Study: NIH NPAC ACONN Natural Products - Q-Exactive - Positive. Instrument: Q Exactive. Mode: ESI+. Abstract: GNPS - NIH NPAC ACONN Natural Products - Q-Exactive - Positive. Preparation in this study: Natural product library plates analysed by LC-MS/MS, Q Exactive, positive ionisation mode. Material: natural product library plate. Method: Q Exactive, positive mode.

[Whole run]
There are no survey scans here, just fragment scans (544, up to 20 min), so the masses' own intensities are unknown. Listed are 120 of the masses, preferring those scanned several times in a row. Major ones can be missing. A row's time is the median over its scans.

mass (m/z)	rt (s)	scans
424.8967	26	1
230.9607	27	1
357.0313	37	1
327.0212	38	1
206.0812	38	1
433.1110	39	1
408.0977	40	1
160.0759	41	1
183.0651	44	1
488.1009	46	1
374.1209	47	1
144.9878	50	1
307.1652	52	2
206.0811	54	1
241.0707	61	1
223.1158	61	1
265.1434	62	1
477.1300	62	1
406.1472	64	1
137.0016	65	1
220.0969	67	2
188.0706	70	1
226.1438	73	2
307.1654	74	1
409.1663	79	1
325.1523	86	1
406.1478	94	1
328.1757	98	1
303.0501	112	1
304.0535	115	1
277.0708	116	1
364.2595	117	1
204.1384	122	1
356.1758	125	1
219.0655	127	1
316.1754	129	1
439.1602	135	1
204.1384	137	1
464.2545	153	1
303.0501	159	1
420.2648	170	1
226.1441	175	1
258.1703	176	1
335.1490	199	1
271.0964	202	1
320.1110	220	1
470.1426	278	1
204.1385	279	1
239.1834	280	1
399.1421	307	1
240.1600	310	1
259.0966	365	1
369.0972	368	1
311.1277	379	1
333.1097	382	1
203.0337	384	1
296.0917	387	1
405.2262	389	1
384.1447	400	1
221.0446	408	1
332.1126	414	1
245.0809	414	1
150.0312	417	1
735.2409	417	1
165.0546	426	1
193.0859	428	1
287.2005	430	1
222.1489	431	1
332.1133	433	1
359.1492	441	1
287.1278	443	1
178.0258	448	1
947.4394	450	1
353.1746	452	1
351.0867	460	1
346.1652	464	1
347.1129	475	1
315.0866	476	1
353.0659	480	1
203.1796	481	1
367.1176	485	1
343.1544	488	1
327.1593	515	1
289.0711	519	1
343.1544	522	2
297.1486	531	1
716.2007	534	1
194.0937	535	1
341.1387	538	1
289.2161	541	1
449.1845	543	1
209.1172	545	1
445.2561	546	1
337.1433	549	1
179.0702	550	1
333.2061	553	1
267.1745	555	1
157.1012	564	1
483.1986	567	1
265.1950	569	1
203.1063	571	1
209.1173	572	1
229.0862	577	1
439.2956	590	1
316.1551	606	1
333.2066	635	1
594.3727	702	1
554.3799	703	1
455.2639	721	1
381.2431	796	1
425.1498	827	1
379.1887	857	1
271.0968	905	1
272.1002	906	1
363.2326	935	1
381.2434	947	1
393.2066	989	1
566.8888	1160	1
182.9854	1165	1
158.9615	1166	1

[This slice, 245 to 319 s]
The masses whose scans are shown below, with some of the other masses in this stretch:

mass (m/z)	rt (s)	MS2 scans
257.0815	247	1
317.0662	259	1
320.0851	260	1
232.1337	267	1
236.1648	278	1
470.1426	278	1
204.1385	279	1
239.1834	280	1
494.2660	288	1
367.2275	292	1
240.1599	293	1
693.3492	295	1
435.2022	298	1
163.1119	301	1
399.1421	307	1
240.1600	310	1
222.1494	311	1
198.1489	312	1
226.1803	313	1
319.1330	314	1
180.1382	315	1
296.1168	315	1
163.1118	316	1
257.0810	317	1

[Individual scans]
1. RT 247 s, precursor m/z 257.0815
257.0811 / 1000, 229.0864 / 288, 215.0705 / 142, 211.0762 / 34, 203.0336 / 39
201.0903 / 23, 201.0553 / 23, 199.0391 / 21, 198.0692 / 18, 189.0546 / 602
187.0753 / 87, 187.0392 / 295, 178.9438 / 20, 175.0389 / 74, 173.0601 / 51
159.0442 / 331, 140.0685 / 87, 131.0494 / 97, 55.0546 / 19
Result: Composition C15H13O4+; not identified further. Confidence 1.00. Class: Coumarins and derivatives.
Peak assignments:
  131.0494: C9H7O+
  159.0442: C10H7O2+ loss of C5H6O2
  173.0601: C11H9O2+ loss of C4H4O2
  175.0389: C10H7O3+ loss of C5H6O
  187.0392: C11H7O3+ loss of C4H6O
  187.0753: C12H11O2+ loss of C3H2O2
  189.0546: C11H9O3+ loss of C4H4O
  203.0336: C11H7O4+ loss of C4H6
  211.0762: C14H11O2+ loss of CH2O2
  215.0705: C13H11O3+ loss of C2H2O
  229.0864: C14H13O3+ loss of CO
  257.0811: precursor

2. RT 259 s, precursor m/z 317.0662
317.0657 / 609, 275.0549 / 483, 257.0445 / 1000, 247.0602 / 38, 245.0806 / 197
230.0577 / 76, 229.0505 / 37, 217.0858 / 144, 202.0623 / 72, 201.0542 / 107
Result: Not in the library, but it fragments like Nornotatic acid (Cc1cc(O)c(C)c2c1C(=O)Oc1cc(O)c(C(=O)O)c(C)c1O2) offset by -14.0157 = -CH2. That gives C16H12O7 ([M+H]+). Probably one CH2 fewer (demethylated form or lower homolog); the site is not known. The formula is firmer than the structure.
Peak assignments:
  201.0542: C12H9O3+
  217.0858: C13H13O3+ loss of C3O4
  245.0806: C14H13O4+ loss of C2O3
  257.0445: C14H9O5+ loss of C2H4O2
  275.0549: C14H11O6+ loss of C2H2O
  317.0657: precursor

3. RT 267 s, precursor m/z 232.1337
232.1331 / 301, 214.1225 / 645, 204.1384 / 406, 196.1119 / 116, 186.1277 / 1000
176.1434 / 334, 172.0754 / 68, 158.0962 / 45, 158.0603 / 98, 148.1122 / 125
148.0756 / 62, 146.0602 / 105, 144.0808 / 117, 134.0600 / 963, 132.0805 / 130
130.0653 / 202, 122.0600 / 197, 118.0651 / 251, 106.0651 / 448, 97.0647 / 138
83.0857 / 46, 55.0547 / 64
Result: Composition C14H18NO2+; not identified further. Confidence 0.99.
Peak assignments:
  55.0547: C4H7+
  83.0857: C6H11+
  97.0647: C6H9O+
  106.0651: C7H8N+
  118.0651: C8H8N+
  122.0600: C7H8NO+
  130.0653: C9H8N+
  132.0805: C9H10N+
  134.0600: C8H8NO+ loss of C6H10O
  144.0808: C10H10N+ loss of C4H8O2
  146.0602: C9H8NO+ loss of C5H10O
  148.0756: C9H10NO+ loss of C5H8O
  148.1122: C10H14N+ loss of C4H4O2
  158.0603: C10H8NO+ loss of C4H10O
  158.0962: C11H12N+ loss of C3H6O2
  172.0754: C11H10NO+ loss of C3H8O
  176.1434: C12H18N+ loss of C2O2
  186.1277: C13H16N+ loss of CH2O2
  196.1119: C14H14N+ loss of 2 H2O
  204.1384: C13H18NO+ loss of CO
  214.1225: C14H16NO+ loss of H2O
  232.1331: precursor

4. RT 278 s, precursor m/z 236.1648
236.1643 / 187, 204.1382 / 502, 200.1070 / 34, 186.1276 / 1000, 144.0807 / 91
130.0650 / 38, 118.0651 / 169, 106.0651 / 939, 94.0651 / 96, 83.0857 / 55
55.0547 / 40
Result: C14H22NO2+; most likely C14H21NO2 as [M+H]+. No structure assigned. Confidence 0.99. Class: Fatty Acyls.
Peak assignments:
  83.0857: C6H11+
  94.0651: C6H8N+
  106.0651: C7H8N+
  118.0651: C8H8N+
  186.1276: C13H16N+
  204.1382: C13H18NO+ loss of CH4O
  236.1643: precursor
Possible structures for C14H21NO2 [M+H]+ (probability):
  COC(=O)CCCCCCc1ccccc1N (in silico): 0.19
  methyl 7-(4-aminophenyl)heptanoate, COC(=O)CCCCCCc1ccc(N)cc1: 0.03
  none of these: 0.78

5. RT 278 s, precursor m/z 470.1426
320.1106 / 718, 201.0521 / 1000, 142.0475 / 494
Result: [M+Na]+ of C22H25NO9, probably Cc1cc(OC(=O)c2c(C)c(C)c(O)c(C)c2O)cc(O)c1C(=O)NC(C(=O)O)C(C)O. Confidence 0.71.
Peak assignments:
  142.0475: C4H9NNaO3+
  201.0521: C10H10NaO3+
  320.1106: C14H19NNaO6+
Possible structures for C22H25NO9 [M+Na]+ (probability):
  Cc1cc(OC(=O)c2c(C)c(C)c(O)c(C)c2O)cc(O)c1C(=O)NC(C(=O)O)C(C)O: 0.71
  none of these: 0.29

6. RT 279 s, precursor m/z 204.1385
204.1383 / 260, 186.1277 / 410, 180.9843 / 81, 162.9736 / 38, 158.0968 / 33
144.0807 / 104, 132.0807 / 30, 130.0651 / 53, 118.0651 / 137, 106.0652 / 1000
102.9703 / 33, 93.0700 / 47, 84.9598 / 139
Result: Composition C13H18NO+; not identified further. Possibly formed in the source. Confidence 1.00.
Peak assignments:
  93.0700: C7H9+
  106.0652: C7H8N+ loss of C6H10O
  118.0651: C8H8N+ loss of C5H10O
  130.0651: C9H8N+ loss of C4H10O
  144.0807: C10H10N+ loss of C3H8O
  186.1277: C13H16N+ loss of H2O
  204.1383: precursor

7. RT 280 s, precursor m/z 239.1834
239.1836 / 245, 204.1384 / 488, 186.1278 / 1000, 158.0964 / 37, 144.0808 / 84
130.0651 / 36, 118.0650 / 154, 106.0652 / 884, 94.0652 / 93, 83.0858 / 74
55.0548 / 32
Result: Low-mass fragments fit 83.0858 C6H11+. No confident formula. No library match.

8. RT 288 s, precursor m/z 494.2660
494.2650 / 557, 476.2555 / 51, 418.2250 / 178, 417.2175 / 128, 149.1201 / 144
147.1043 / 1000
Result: Candidate ion formulas, none certain: C28H36N3O5+, score 0.31. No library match.

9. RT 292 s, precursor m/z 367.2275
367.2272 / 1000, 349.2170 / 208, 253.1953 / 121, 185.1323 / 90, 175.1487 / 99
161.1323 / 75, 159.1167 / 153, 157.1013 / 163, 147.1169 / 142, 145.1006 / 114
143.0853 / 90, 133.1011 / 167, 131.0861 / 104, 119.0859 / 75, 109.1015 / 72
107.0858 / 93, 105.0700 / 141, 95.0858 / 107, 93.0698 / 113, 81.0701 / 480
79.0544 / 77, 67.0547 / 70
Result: Composition C24H31O3+; not identified further. Confidence 0.99. Class: Steroids and steroid derivatives.
Peak assignments:
  67.0547: C5H7+
  79.0544: C6H7+
  81.0701: C6H9+
  93.0698: C7H9+
  95.0858: C7H11+
  105.0700: C8H9+
  107.0858: C8H11+
  109.1015: C8H13+
  119.0859: C9H11+
  131.0861: C10H11+
  133.1011: C10H13+
  143.0853: C11H11+
  145.1006: C11H13+
  147.1169: C11H15+
  157.1013: C12H13+
  159.1167: C12H15+
  161.1323: C12H17+
  175.1487: C13H19+
  185.1323: C14H17+
  253.1953: C19H25+
  349.2170: C24H29O2+ loss of H2O
  367.2272: precursor

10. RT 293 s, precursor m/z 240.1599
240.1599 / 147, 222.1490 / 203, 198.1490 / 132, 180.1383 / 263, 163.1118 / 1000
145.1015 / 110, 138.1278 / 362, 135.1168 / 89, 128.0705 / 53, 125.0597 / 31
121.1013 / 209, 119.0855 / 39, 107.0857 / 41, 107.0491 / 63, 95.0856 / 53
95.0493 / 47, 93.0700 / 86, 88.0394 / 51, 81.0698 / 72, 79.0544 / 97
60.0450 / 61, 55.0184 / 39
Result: C13H22NO3+; most likely C13H21NO3 as [M+H]+. No structure assigned. Confidence 0.88.
Peak assignments:
  60.0450: C2H6NO+
  79.0544: C6H7+
  81.0698: C6H9+
  88.0394: C3H6NO2+
  93.0700: C7H9+
  95.0493: C6H7O+
  95.0856: C7H11+
  107.0491: C7H7O+
  107.0857: C8H11+
  121.1013: C9H13+
  128.0705: C6H10NO2+
  135.1168: C10H15+
  138.1278: C9H16N+
  145.1015: C11H13+
  163.1118: C11H15O+ loss of C2H7NO2
  180.1383: C11H18NO+ loss of C2H4O2
  198.1490: C11H20NO2+ loss of C2H2O
  222.1490: C13H20NO2+ loss of H2O
  240.1599: precursor
Possible structures for C13H21NO3 [M+H]+ (probability):
  3-acetamidoundeca-5,7-dienoic acid, CCCC=CC=CCC(CC(=O)O)NC(C)=O: 0.12
  none of these: 0.88

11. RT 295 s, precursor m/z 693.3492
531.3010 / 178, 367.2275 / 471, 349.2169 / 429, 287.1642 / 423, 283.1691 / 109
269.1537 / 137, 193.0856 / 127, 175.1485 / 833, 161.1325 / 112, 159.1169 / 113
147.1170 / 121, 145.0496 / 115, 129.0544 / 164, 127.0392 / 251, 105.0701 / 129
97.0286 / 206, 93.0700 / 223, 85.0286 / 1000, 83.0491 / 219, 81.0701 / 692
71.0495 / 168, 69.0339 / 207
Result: [M+H]+ of C36H52O13; a weak lead is CC1OC(OC2C=C3CCC4C(CCC5(C)C(c6ccc(=O)oc6)CCC45O)C3(C)CC2)C(O)C(OC2OC(CO)C(O)C(O)C2O)C1O or something close to it. Confidence 0.52. Class: Steroids and steroid derivatives.
Peak assignments:
  69.0339: C4H5O+
  71.0495: C4H7O+
  81.0701: C6H9+
  83.0491: C5H7O+
  85.0286: C4H5O2+
  93.0700: C7H9+
  97.0286: C5H5O2+
  105.0701: C8H9+
  127.0392: C6H7O3+
  129.0544: C6H9O3+
  145.0496: C6H9O4+
  147.1170: C11H15+
  159.1169: C12H15+
  161.1325: C12H17+
  175.1485: C13H19+
  193.0856: C11H13O3+
  269.1537: C18H21O2+
  283.1691: C19H23O2+
  287.1642: C18H23O3+
  349.2169: C24H29O2+
  367.2275: C24H31O3+
Possible structures for C36H52O13 [M+H]+ (probability):
  CC1OC(OC2C=C3CCC4C(CCC5(C)C(c6ccc(=O)oc6)CCC45O)C3(C)CC2)C(O)C(OC2OC(CO)C(O)C(O)C2O)C1O: 0.25
  scillaren A, CC1OC(OC2C=C3CCC4C(CCC5(C)C(c6ccc(=O)oc6)CCC45O)C3(C)CC2)C(O)C(O)C1OC1OC(CO)C(O)C(O)C1O: 0.16
  CC1OC(OC2C(O)C(CO)OC(OC3C=C4CCC5C(CCC6(C)C(c7ccc(=O)oc7)CCC56O)C4(C)CC3)C2O)C(O)C(O)C1O: 0.11
  CC1OC(OC2C(CO)OC(OC3C=C4CCC5C(CCC6(C)C(c7ccc(=O)oc7)CCC56O)C4(C)CC3)C(O)C2O)C(O)C(O)C1O: 0.08
  none of these: 0.40

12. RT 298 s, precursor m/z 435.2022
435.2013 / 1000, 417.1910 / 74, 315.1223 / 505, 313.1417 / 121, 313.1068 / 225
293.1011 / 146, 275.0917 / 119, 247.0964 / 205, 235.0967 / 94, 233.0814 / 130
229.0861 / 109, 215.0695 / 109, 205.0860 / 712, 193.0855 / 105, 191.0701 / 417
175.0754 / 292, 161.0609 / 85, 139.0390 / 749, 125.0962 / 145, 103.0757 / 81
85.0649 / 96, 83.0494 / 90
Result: [M+H]+ of C23H30O8; a weak lead is Asteltoxin B, CCC1OC2OC(C3OC3C=CC=Cc3oc(=O)cc(OC)c3C)C(O)C2(C)C1(C)O or something close to it. Confidence 0.50.
Peak assignments:
  83.0494: C5H7O+
  85.0649: C5H9O+
  103.0757: C5H11O2+
  125.0962: C8H13O+
  139.0390: C7H7O3+
  175.0754: C11H11O2+
  191.0701: C11H11O3+
  193.0855: C11H13O3+
  205.0860: C12H13O3+
  215.0695: C13H11O3+
  229.0861: C14H13O3+
  233.0814: C13H13O4+
  235.0967: C13H15O4+
  247.0964: C14H15O4+
  275.0917: C15H15O5+
  293.1011: C15H17O6+
  315.1223: C18H19O5+
  417.1910: C23H29O7+ loss of H2O
  435.2013: precursor
Possible structures for C23H30O8 [M+H]+ (probability):
  Asteltoxin B, CCC1OC2OC(C3OC3C=CC=Cc3oc(=O)cc(OC)c3C)C(O)C2(C)C1(C)O: 0.18
  CCC1OC2OC3C(O)C(C=CC=Cc4oc(=O)cc(OC)c4C)OC3C2(C)C1(C)O: 0.14
  CCC1OC2(C)C(O)C(C3OC3C=CC=Cc3oc(=O)cc(OC)c3C)OC1(C)C2O (in silico): 0.03
  none of these: 0.65

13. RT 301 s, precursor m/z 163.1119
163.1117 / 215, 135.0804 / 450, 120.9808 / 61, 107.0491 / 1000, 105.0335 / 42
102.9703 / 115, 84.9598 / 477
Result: Composition C11H15O+; not identified further. Confidence 0.99.
Peak assignments:
  105.0335: C7H5O+ loss of C4H10
  107.0491: C7H7O+ loss of C4H8
  135.0804: C9H11O+ loss of C2H4
  163.1117: precursor

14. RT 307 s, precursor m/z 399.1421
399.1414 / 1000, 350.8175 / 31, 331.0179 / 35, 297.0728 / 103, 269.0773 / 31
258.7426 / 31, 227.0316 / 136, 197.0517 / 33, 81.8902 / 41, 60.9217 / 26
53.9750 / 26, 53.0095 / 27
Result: Best ion formula, uncertain: C20H24NaO7+.

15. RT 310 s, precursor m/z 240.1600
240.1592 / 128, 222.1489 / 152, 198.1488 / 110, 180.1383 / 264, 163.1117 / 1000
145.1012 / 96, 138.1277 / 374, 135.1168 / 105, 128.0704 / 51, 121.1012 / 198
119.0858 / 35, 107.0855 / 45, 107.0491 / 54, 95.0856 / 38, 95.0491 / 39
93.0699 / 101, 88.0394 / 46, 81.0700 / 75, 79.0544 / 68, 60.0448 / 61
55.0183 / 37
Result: C13H22NO3+; most likely C13H21NO3 as [M+H]+. No structure assigned. Confidence 0.88.
Peak assignments:
  60.0448: C2H6NO+
  79.0544: C6H7+
  81.0700: C6H9+
  88.0394: C3H6NO2+
  93.0699: C7H9+
  107.0491: C7H7O+
  107.0855: C8H11+
  121.1012: C9H13+
  128.0704: C6H10NO2+
  135.1168: C10H15+
  138.1277: C9H16N+
  145.1012: C11H13+
  163.1117: C11H15O+ loss of C2H7NO2
  180.1383: C11H18NO+ loss of C2H4O2
  198.1488: C11H20NO2+ loss of C2H2O
  222.1489: C13H20NO2+ loss of H2O
  240.1592: precursor
Possible structures for C13H21NO3 [M+H]+ (probability):
  3-acetamidoundeca-5,7-dienoic acid, CCCC=CC=CCC(CC(=O)O)NC(C)=O: 0.12
  none of these: 0.88

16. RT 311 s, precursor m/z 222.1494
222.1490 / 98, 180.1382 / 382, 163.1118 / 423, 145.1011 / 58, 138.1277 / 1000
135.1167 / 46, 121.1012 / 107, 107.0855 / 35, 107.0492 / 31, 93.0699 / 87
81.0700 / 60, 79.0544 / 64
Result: Elutes with scan 15, and together they fit one molecule, C13H21NO3, as [M+H]+ there and [M+H-H2O]+ here. [M+H-H2O]+ of C13H21NO3; a weak lead is 3-acetamidoundeca-5,7-dienoic acid, CCCC=CC=CCC(CC(=O)O)NC(C)=O or something close to it. Confidence 0.56.
Peak assignments:
  79.0544: C6H7+
  81.0700: C6H9+
  93.0699: C7H9+
  121.1012: C9H13+
  135.1167: C10H15+ loss of C3H5NO2
  138.1277: C9H16N+ loss of C4H4O2
  145.1011: C11H13+ loss of C2H7NO2
  163.1118: C11H15O+ loss of C2H5NO
  180.1382: C11H18NO+ loss of C2H2O
  222.1490: precursor
Possible structures for C13H21NO3 [M+H-H2O]+ (probability):
  3-acetamidoundeca-5,7-dienoic acid, CCCC=CC=CCC(CC(=O)O)NC(C)=O: 0.30
  none of these: 0.70

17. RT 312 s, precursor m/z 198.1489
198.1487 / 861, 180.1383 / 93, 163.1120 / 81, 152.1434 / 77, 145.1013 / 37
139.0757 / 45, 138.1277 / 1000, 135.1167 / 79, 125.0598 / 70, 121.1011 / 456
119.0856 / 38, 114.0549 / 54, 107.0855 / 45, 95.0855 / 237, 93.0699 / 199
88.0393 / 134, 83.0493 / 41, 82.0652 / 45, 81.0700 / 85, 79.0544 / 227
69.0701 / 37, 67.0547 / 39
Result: Composition C11H20NO2+; not identified further. Confidence 1.00.
Peak assignments:
  79.0544: C6H7+
  81.0700: C6H9+
  82.0652: C5H8N+
  83.0493: C5H7O+
  88.0393: C3H6NO2+
  93.0699: C7H9+
  95.0855: C7H11+
  107.0855: C8H11+ loss of C3H9NO2
  114.0549: C5H8NO2+ loss of C6H12
  121.1011: C9H13+ loss of C2H7NO2
  125.0598: C7H9O2+ loss of C4H11N
  135.1167: C10H15+ loss of CH5NO2
  138.1277: C9H16N+ loss of C2H4O2
  139.0757: C8H11O2+ loss of C3H9N
  152.1434: C10H18N+ loss of CH2O2
  163.1120: C11H15O+ loss of H2O + NH3
  180.1383: C11H18NO+ loss of H2O
  198.1487: precursor

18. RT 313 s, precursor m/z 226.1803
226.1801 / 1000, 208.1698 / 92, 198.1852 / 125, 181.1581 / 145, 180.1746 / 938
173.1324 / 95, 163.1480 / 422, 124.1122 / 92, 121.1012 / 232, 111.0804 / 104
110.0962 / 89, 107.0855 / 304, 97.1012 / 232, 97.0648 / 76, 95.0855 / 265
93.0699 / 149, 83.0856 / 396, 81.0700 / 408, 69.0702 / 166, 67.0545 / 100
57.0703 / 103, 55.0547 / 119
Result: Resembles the [M+H-H2O]+ spectrum of FA 13:1;O2 (m/z 227.1642); the precursor differs by +HN -O. That gives C13H24NO2+. Suggests O replaced by NH (such as acid to amide). Treat the relationship as a lead only.
Peak assignments:
  55.0547: C4H7+
  57.0703: C4H9+
  67.0545: C5H7+
  69.0702: C5H9+
  81.0700: C6H9+
  83.0856: C6H11+
  93.0699: C7H9+
  95.0855: C7H11+
  97.0648: C6H9O+
  97.1012: C7H13+
  107.0855: C8H11+
  110.0962: C7H12N+
  111.0804: C7H11O+
  121.1012: C9H13+
  124.1122: C8H14N+
  163.1480: C12H19+ loss of CH5NO2
  180.1746: C12H22N+ loss of CH2O2
  181.1581: C12H21O+ loss of CH3NO
  226.1801: precursor

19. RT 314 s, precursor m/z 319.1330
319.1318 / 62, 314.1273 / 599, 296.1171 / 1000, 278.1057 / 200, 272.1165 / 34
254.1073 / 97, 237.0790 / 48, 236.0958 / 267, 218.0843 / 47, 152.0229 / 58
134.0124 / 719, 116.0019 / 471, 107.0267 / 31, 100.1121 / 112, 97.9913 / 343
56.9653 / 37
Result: Best ion formula, uncertain: C21H19O3+. This ion alone may not settle the call. Some main peaks are unassigned, so the spectrum may be mixed.

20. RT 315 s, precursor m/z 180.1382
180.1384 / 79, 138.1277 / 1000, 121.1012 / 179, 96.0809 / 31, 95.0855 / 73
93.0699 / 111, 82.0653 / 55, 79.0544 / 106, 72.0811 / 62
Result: Composition C11H18NO+; not identified further. Possibly formed in the source. Confidence 0.96.
Peak assignments:
  72.0811: C4H10N+
  79.0544: C6H7+
  82.0653: C5H8N+ loss of C6H10O
  93.0699: C7H9+ loss of C4H9NO
  95.0855: C7H11+ loss of C4H7NO
  121.1012: C9H13+ loss of C2H5NO
  138.1277: C9H16N+ loss of C2H2O
  180.1384: precursor

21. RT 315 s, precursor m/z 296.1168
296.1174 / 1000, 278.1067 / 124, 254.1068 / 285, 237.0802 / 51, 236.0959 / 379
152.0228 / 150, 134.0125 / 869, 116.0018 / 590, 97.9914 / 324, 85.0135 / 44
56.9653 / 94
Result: Neutral losses: H2O to 278.1067, C2H2O to 254.1068, C2H4O2 to 236.0959. No confident formula. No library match.

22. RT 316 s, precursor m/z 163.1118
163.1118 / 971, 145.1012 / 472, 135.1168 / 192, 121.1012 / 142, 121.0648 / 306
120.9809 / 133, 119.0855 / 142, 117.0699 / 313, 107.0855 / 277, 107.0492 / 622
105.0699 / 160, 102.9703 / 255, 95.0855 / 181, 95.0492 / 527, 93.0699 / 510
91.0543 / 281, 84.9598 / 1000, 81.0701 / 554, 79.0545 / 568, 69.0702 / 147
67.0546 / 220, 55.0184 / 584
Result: Composition C11H15O+; not identified further. Confidence 1.00.
Peak assignments:
  55.0184: C3H3O+
  67.0546: C5H7+ loss of C6H8O
  69.0702: C5H9+ loss of C6H6O
  79.0545: C6H7+ loss of C5H8O
  81.0701: C6H9+ loss of C5H6O
  91.0543: C7H7+ loss of C4H8O
  93.0699: C7H9+ loss of C4H6O
  95.0492: C6H7O+ loss of C5H8
  95.0855: C7H11+ loss of C4H4O
  105.0699: C8H9+ loss of C3H6O
  107.0492: C7H7O+ loss of C4H8
  107.0855: C8H11+ loss of C3H4O
  117.0699: C9H9+ loss of C2H6O
  119.0855: C9H11+ loss of C2H4O
  121.0648: C8H9O+ loss of C3H6
  121.1012: C9H13+ loss of C2H2O
  135.1168: C10H15+ loss of CO
  145.1012: C11H13+ loss of H2O
  163.1118: precursor
Possible structures for C11H14O [M+H]+ (probability):
  C=CC(=O)CC=CC=CC=CC (in silico): 0.06
  2-[(1R)-cyclohepta-2,5-dien-1-yl]-3-ethenyloxirane, C=CC1OC1C1C=CCC=CC1: 0.03
  5-prop-1-en-2-yl-4,5,6,6a-tetrahydro-3aH-pentalen-1-one, C=C(C)C1CC2C=CC(=O)C2C1: 0.03
  none of these: 0.88

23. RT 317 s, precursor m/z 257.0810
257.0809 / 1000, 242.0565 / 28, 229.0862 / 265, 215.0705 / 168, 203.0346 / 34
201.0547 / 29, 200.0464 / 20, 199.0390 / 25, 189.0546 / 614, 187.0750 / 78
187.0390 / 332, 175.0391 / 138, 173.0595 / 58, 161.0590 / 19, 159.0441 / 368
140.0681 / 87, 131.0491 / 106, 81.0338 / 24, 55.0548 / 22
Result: Composition C15H13O4+; not identified further. Confidence 1.00. Class: Coumarins and derivatives.
Peak assignments:
  131.0491: C9H7O+
  159.0441: C10H7O2+ loss of C5H6O2
  173.0595: C11H9O2+ loss of C4H4O2
  175.0391: C10H7O3+ loss of C5H6O
  187.0390: C11H7O3+ loss of C4H6O
  187.0750: C12H11O2+ loss of C3H2O2
  189.0546: C11H9O3+ loss of C4H4O
  199.0390: C12H7O3+ loss of C3H6O
  201.0547: C12H9O3+ loss of C3H4O
  203.0346: C11H7O4+ loss of C4H6
  215.0705: C13H11O3+ loss of C2H2O
  229.0862: C14H13O3+ loss of CO
  257.0809: precursor

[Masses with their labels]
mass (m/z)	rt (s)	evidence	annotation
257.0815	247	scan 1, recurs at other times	C15H13O4+ (perhaps background, or a peak's tail)
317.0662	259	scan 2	probably C16H12O7 [M+H]+
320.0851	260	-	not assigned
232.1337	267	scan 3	C14H18NO2+
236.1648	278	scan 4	probably C14H21NO2 [M+H]+
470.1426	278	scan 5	likely Cc1cc(OC(=O)c2c(C)c(C)c(O)c(C)c2O)cc(O)c1C(=O)NC(C(=O)O)C(C)O, C22H25NO9 [M+Na]+
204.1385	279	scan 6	C13H18NO+
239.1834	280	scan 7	not assigned
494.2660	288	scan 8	not assigned
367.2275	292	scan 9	C24H31O3+
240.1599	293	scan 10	probably C13H21NO3 [M+H]+
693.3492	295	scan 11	tentatively CC1OC(OC2C=C3CCC4C(CCC5(C)C(c6ccc(=O)oc6)CCC45O)C3(C)CC2)C(O)C(OC2OC(CO)C(O)C(O)C2O)C1O or an isomer, C36H52O13 [M+H]+
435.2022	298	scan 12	tentatively Asteltoxin B or an isomer, C23H30O8 [M+H]+
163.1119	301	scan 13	C11H15O+
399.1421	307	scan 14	tentatively C20H24NaO7+
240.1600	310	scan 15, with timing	probably [M+H]+ of the molecule that gives 222.1494 (tentatively 3-acetamidoundeca-5,7-dienoic acid or an isomer)
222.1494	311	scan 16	tentatively 3-acetamidoundeca-5,7-dienoic acid or an isomer, C13H21NO3 [M+H-H2O]+
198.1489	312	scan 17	C11H20NO2+
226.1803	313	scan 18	C13H24NO2+
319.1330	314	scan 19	tentatively C21H19O3+ (the spectrum may be mixed)
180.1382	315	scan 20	C11H18NO+
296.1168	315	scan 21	not assigned
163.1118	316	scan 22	C11H15O+
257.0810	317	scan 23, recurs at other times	C15H13O4+ (perhaps background, or a peak's tail)

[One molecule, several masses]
- At 311 s, 2 masses probably come from one molecule, tentatively 3-acetamidoundeca-5,7-dienoic acid or an isomer (C13H21NO3): 222.1494 [M+H-H2O]+ and 240.1600 [M+H]+.